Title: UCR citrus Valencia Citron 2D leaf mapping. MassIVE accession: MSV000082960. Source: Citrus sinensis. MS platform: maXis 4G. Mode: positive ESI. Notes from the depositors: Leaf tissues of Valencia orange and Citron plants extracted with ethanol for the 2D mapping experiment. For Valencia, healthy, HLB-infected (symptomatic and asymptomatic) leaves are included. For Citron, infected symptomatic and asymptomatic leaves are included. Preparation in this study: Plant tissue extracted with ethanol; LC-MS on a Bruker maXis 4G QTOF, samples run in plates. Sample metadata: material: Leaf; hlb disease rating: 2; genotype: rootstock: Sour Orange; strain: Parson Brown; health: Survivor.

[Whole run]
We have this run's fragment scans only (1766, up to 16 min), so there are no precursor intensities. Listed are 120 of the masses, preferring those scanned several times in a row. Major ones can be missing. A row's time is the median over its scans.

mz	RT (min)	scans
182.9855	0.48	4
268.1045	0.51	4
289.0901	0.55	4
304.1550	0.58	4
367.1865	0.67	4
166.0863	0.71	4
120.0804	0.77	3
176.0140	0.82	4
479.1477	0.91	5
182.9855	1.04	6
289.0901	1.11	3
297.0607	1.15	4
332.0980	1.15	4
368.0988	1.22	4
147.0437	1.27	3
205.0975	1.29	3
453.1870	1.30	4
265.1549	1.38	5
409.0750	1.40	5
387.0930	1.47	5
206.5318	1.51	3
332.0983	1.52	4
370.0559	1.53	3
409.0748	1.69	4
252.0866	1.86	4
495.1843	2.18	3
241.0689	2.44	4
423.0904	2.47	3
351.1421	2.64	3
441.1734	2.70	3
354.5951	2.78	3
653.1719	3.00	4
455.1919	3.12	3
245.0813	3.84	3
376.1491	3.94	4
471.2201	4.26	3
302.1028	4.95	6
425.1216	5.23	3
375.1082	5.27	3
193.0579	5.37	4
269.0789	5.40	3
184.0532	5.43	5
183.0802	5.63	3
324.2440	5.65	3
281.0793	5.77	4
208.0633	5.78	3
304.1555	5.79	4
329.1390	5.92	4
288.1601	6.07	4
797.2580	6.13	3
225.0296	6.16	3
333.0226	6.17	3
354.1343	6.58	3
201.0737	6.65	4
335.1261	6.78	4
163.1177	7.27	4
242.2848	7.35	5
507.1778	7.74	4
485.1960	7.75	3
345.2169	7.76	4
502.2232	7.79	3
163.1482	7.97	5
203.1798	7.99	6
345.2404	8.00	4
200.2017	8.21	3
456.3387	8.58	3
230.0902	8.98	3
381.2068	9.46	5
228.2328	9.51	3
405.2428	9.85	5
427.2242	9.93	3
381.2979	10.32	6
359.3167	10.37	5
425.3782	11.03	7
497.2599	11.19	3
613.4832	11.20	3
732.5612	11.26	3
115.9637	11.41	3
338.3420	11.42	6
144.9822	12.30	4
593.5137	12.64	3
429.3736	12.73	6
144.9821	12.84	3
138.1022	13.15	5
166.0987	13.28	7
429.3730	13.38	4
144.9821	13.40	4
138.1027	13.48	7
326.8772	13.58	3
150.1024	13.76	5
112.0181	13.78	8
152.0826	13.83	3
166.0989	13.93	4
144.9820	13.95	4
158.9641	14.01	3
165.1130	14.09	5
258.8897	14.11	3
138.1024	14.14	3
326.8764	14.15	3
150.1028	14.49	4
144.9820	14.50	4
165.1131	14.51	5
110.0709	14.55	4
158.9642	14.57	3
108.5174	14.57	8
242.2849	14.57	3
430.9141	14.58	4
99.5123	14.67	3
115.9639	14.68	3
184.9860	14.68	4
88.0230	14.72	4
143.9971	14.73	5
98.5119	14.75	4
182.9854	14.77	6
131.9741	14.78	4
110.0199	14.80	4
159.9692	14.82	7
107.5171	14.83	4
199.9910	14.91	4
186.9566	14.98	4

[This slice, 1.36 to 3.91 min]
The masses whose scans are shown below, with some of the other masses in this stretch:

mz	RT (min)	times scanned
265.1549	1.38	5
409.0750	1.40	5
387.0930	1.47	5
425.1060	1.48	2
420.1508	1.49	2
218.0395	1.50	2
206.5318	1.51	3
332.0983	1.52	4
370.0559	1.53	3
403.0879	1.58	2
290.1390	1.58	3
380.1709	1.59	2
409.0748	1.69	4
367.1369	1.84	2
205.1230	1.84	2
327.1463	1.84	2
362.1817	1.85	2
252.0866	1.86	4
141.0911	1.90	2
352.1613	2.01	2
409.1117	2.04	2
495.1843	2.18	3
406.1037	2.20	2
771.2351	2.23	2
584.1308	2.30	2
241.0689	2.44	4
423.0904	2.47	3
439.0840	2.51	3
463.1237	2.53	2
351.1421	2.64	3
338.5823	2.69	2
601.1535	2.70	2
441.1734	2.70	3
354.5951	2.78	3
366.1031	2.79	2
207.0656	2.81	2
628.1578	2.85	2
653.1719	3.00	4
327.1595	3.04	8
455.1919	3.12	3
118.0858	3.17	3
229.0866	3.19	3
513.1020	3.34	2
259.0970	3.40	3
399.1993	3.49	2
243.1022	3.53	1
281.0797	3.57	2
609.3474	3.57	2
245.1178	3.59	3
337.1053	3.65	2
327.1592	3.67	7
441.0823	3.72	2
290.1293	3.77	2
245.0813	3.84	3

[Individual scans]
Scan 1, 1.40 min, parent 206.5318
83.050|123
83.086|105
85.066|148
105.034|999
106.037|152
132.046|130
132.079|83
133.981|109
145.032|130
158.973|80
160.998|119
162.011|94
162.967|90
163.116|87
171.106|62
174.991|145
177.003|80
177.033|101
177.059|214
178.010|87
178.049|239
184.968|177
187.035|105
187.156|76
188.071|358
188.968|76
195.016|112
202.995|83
No confident formula. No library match.

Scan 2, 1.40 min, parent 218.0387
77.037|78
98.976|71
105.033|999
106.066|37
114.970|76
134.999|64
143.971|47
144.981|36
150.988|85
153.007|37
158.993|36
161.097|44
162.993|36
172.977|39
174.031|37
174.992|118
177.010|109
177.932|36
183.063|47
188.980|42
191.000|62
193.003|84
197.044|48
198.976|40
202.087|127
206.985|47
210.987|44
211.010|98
Tentative formulas, best first: C10H8N3OS+ 0.10. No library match.

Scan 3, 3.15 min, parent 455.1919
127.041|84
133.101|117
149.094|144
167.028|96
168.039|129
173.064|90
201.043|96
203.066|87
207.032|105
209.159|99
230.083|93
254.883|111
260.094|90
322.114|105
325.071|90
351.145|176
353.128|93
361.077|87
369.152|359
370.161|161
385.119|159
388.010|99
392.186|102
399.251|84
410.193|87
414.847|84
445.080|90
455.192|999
Tentative composition C20H32NaO10+. A better scan would help confirm this.

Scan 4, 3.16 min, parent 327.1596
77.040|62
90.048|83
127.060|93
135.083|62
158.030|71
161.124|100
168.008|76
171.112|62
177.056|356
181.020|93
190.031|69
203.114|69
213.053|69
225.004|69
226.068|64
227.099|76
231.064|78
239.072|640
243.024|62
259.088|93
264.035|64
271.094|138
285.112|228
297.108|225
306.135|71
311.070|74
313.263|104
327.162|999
Tentative composition C20H23O4+.
Fragment ions:
- 327.162 C20H23O4+ (precursor)
- 285.112 C17H17O4+ (loss of C3H6)
- 271.094 C16H15O4+ (loss of C4H8)
- 239.072 C15H11O3+ (loss of C5H12O)
- 231.064 C13H11O4+ (loss of C7H12)
- 213.053 C13H9O3+
- 177.056 C10H9O3+
- 77.040 C6H5+

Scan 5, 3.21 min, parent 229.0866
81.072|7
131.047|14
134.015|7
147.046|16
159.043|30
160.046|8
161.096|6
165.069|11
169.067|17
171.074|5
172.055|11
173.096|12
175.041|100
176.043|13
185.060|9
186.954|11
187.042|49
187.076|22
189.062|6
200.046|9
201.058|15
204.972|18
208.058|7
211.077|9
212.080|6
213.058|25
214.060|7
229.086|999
The ion is C14H13O3+. A better scan would help confirm this.

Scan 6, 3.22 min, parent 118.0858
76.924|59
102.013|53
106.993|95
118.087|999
Tentative composition C5H12NO2+.

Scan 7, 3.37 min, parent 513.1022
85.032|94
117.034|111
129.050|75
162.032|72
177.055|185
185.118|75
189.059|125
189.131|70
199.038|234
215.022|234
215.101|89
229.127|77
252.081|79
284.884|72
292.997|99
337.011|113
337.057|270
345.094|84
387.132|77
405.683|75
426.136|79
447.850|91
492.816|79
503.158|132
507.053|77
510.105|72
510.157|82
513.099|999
Tentative composition C23H22NaO12+. A better scan would help confirm this.

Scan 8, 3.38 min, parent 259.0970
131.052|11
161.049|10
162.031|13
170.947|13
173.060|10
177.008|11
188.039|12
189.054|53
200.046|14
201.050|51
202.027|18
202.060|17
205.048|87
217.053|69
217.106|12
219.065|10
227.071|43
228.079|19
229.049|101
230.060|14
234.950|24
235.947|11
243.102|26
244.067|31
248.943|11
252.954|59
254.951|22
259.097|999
C15H15O4+; most likely C15H14O4 as [M+H]+. No structure assigned.

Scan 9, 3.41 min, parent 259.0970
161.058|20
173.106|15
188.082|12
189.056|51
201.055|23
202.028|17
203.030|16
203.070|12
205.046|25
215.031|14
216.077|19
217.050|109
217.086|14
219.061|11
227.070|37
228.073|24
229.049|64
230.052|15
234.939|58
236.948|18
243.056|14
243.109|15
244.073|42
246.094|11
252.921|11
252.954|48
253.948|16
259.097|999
C15H15O4+; most likely C15H14O4 as [M+H]+. No structure assigned.
Fragment ions:
- 259.097 C15H15O4+ (precursor)
- 229.049 C13H9O4+ (loss of C2H6)
- 227.070 C14H11O3+ (loss of CH4O)
- 217.086 C13H13O3+ (loss of C2H2O)
- 217.050 C12H9O4+ (loss of C3H6)
- 203.070 C12H11O3+ (loss of C3H4O)
- 201.055 C12H9O3+ (loss of C3H6O)
- 189.056 C11H9O3+ (loss of C4H6O)
- 161.058 C10H9O2+ (loss of C5H6O2)
Possible structures for C15H14O4 [M+H]+ (probability):
- Ptaeroxylin, CC1=CCc2c(cc3oc(C)cc(=O)c3c2O)OC1 31%
- not listed 69%

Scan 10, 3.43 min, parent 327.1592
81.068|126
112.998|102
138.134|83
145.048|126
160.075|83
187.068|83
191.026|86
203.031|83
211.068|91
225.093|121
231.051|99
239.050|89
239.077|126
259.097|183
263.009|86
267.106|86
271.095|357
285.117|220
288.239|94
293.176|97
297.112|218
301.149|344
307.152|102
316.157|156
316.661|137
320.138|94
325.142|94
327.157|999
Tentative composition C20H23O4+.

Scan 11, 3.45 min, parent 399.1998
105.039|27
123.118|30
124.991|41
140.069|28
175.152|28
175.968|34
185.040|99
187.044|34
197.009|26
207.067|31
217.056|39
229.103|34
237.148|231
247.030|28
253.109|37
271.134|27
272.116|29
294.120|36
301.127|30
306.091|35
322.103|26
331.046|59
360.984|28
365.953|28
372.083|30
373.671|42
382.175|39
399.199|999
The ion is C18H32NaO8+. A better scan would help confirm this.

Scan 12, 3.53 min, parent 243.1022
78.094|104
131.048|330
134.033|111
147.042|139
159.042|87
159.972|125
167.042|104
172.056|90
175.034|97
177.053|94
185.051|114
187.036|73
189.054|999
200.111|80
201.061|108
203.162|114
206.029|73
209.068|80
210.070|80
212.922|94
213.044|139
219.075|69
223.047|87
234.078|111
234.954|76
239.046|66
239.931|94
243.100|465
C15H15O3+; most likely C15H14O3 as [M+H]+. No structure assigned.
Fragment ions:
- 243.100 C15H15O3+ (precursor)
- 189.054 C11H9O3+ (loss of C4H6)
- 177.053 C10H9O3+ (loss of C5H6)
- 131.048 C9H7O+

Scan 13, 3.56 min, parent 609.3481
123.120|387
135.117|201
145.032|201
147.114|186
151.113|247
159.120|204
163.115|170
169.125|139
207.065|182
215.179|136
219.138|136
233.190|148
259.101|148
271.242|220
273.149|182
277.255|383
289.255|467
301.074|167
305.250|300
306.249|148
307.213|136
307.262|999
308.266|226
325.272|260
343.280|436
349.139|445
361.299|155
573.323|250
Tentative composition C29H53O13+. Another ion of the same compound would help confirm this.
Fragment ions:
- 573.323 C29H49O11+ (loss of 2 H2O)
- 325.272 C20H37O3+
- 307.262 C20H35O2+
- 307.213 C15H31O6+
- 305.250 C20H33O2+
- 301.074 C9H17O11+
- 289.255 C20H33O+
- 277.255 C19H33O+
- 273.149 C17H21O3+
- 271.242 C20H31+
- 259.101 C8H19O9+
- 233.190 C16H25O+
- 219.138 C14H19O2+
- 215.179 C16H23+
- 207.065 C11H11O4+
- 151.113 C10H15O+
- 135.117 C10H15+

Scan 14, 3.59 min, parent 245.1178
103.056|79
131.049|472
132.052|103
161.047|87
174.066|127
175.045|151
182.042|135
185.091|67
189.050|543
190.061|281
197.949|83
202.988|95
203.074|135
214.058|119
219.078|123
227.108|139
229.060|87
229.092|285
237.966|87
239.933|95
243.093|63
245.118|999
The ion is C15H17O3+.

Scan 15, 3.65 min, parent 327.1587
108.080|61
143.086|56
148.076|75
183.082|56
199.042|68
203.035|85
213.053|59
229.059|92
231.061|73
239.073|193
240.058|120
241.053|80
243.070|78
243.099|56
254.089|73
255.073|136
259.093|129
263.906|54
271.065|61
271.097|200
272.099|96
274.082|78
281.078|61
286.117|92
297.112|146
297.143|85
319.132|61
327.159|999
Tentative composition C20H23O4+.

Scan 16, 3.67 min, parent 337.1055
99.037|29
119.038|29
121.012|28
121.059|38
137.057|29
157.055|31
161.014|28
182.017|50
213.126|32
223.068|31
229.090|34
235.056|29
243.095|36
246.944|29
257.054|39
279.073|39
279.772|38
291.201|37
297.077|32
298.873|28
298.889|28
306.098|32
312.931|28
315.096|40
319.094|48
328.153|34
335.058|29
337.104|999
Tentative composition C20H17O5+. A better scan would help confirm this.

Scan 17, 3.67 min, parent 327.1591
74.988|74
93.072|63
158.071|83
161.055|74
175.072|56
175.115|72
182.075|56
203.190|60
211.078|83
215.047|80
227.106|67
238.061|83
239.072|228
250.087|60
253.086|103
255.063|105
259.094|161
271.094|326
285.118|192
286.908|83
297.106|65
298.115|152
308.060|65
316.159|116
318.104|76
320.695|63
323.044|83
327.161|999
C20H23O4+; most likely C20H22O4 as [M+H]+. No structure assigned.

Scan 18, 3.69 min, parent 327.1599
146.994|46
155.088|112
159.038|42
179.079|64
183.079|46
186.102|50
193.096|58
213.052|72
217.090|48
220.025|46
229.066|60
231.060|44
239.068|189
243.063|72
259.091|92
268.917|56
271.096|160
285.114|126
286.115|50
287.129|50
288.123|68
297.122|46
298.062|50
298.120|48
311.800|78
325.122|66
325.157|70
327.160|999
C20H23O4+; most likely C20H22O4 as [M+H]+. No structure assigned.

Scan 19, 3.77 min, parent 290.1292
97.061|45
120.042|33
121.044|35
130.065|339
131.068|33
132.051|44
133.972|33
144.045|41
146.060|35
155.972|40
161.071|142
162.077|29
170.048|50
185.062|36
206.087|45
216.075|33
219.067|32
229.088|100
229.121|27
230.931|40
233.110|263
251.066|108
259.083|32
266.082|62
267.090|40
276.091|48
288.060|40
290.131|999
The ion is C18H16N3O+. A better scan would help confirm this.

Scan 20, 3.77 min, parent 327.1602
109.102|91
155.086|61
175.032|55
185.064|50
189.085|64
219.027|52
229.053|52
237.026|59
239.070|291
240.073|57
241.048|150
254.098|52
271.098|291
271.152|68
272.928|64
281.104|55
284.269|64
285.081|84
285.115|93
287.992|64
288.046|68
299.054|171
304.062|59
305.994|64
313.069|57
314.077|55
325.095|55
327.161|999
Tentative composition C20H23O4+.

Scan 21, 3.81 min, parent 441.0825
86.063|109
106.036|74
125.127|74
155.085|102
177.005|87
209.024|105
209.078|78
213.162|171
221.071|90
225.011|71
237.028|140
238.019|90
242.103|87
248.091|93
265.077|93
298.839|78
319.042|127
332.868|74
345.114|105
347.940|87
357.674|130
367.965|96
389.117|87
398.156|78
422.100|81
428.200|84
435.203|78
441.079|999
Tentative composition C20H18NaO10+. Another ion of the same compound would help confirm this.

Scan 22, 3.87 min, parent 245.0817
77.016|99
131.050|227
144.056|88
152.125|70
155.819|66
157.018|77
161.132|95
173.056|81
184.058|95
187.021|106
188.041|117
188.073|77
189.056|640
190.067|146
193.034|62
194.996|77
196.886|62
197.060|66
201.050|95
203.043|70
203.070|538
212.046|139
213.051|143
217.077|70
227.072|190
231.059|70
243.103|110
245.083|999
C14H13O4+; most likely C14H12O4 as [M+H]+. No structure assigned.
Fragment ions:
- 245.083 C14H13O4+ (precursor)
- 227.072 C14H11O3+ (loss of H2O)
- 203.070 C12H11O3+ (loss of C2H2O)
- 197.060 C13H9O2+ (loss of CH4O2)
- 189.056 C11H9O3+ (loss of C3H4O)
- 131.050 C9H7O+
Possible structures for C14H12O4 [M+H]+ (probability):
- Suberenone, COc1cc2oc(=O)ccc2cc1C=CC(C)=O 14%
- 7-methoxy-8-[(E)-3-oxobut-1-enyl]chromen-2-one, COc1ccc2ccc(=O)oc2c1C=CC(C)=O 7%
- 8-acetyl-7-hydroxy-6-prop-2-enylchromen-2-one, C=CCc1cc2ccc(=O)oc2c(C(C)=O)c1O 5%
- not listed 74%

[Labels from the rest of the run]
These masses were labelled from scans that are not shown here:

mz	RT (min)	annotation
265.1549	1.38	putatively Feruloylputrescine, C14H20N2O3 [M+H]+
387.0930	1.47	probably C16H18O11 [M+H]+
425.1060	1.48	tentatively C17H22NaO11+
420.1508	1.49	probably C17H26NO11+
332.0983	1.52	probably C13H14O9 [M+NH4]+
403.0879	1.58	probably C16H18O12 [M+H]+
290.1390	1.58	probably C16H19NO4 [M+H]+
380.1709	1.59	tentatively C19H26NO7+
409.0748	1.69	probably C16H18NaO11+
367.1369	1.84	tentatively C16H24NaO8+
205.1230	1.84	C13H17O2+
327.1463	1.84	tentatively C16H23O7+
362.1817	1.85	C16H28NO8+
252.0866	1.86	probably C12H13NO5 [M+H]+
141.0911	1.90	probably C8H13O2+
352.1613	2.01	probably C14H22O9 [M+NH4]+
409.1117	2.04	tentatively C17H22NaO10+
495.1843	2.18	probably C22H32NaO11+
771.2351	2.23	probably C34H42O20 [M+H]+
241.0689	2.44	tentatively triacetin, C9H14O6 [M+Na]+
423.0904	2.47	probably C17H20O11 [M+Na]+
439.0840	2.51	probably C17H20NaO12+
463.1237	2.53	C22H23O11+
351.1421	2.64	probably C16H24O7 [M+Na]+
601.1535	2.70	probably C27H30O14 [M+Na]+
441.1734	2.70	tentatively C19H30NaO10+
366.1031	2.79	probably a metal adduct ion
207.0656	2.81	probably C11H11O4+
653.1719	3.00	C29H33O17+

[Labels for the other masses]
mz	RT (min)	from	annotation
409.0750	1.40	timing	probably [M+Na]+ of the molecule that gives 387.0930 (C16H18O11)
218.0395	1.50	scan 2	unassigned
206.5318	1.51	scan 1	unassigned
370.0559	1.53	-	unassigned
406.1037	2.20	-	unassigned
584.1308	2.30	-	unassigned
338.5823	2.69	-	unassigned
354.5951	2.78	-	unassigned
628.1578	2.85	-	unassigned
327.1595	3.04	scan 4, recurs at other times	tentatively C20H23O4+ (perhaps background, or a peak's tail)
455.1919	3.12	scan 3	tentatively C20H32NaO10+
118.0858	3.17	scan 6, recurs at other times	tentatively C5H12NO2+ (perhaps background, or a peak's tail)
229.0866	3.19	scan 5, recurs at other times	probably C14H13O3+ (perhaps background, or a peak's tail)
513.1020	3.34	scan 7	tentatively C23H22NaO12+
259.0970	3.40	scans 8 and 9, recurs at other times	probably C15H14O4 [M+H]+ (perhaps background, or a peak's tail)
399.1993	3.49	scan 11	probably C18H32NaO8+
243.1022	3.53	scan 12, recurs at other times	probably C15H14O3 [M+H]+ (perhaps background, or a peak's tail)
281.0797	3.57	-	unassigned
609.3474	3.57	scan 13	tentatively C29H53O13+
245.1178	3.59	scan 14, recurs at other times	probably C15H17O3+ (perhaps background, or a peak's tail)
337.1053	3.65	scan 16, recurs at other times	tentatively C20H17O5+ (perhaps background, or a peak's tail)
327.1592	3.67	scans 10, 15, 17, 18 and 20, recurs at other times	probably C20H22O4 [M+H]+ (perhaps background, or a peak's tail)
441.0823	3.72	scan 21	tentatively C20H18NaO10+
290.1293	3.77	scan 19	probably C18H16N3O+
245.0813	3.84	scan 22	probably C14H12O4 [M+H]+

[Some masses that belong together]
- At 1.47 min, 2 masses probably come from one molecule, C16H18O11: 387.0930 [M+H]+ and 409.0750 [M+Na]+.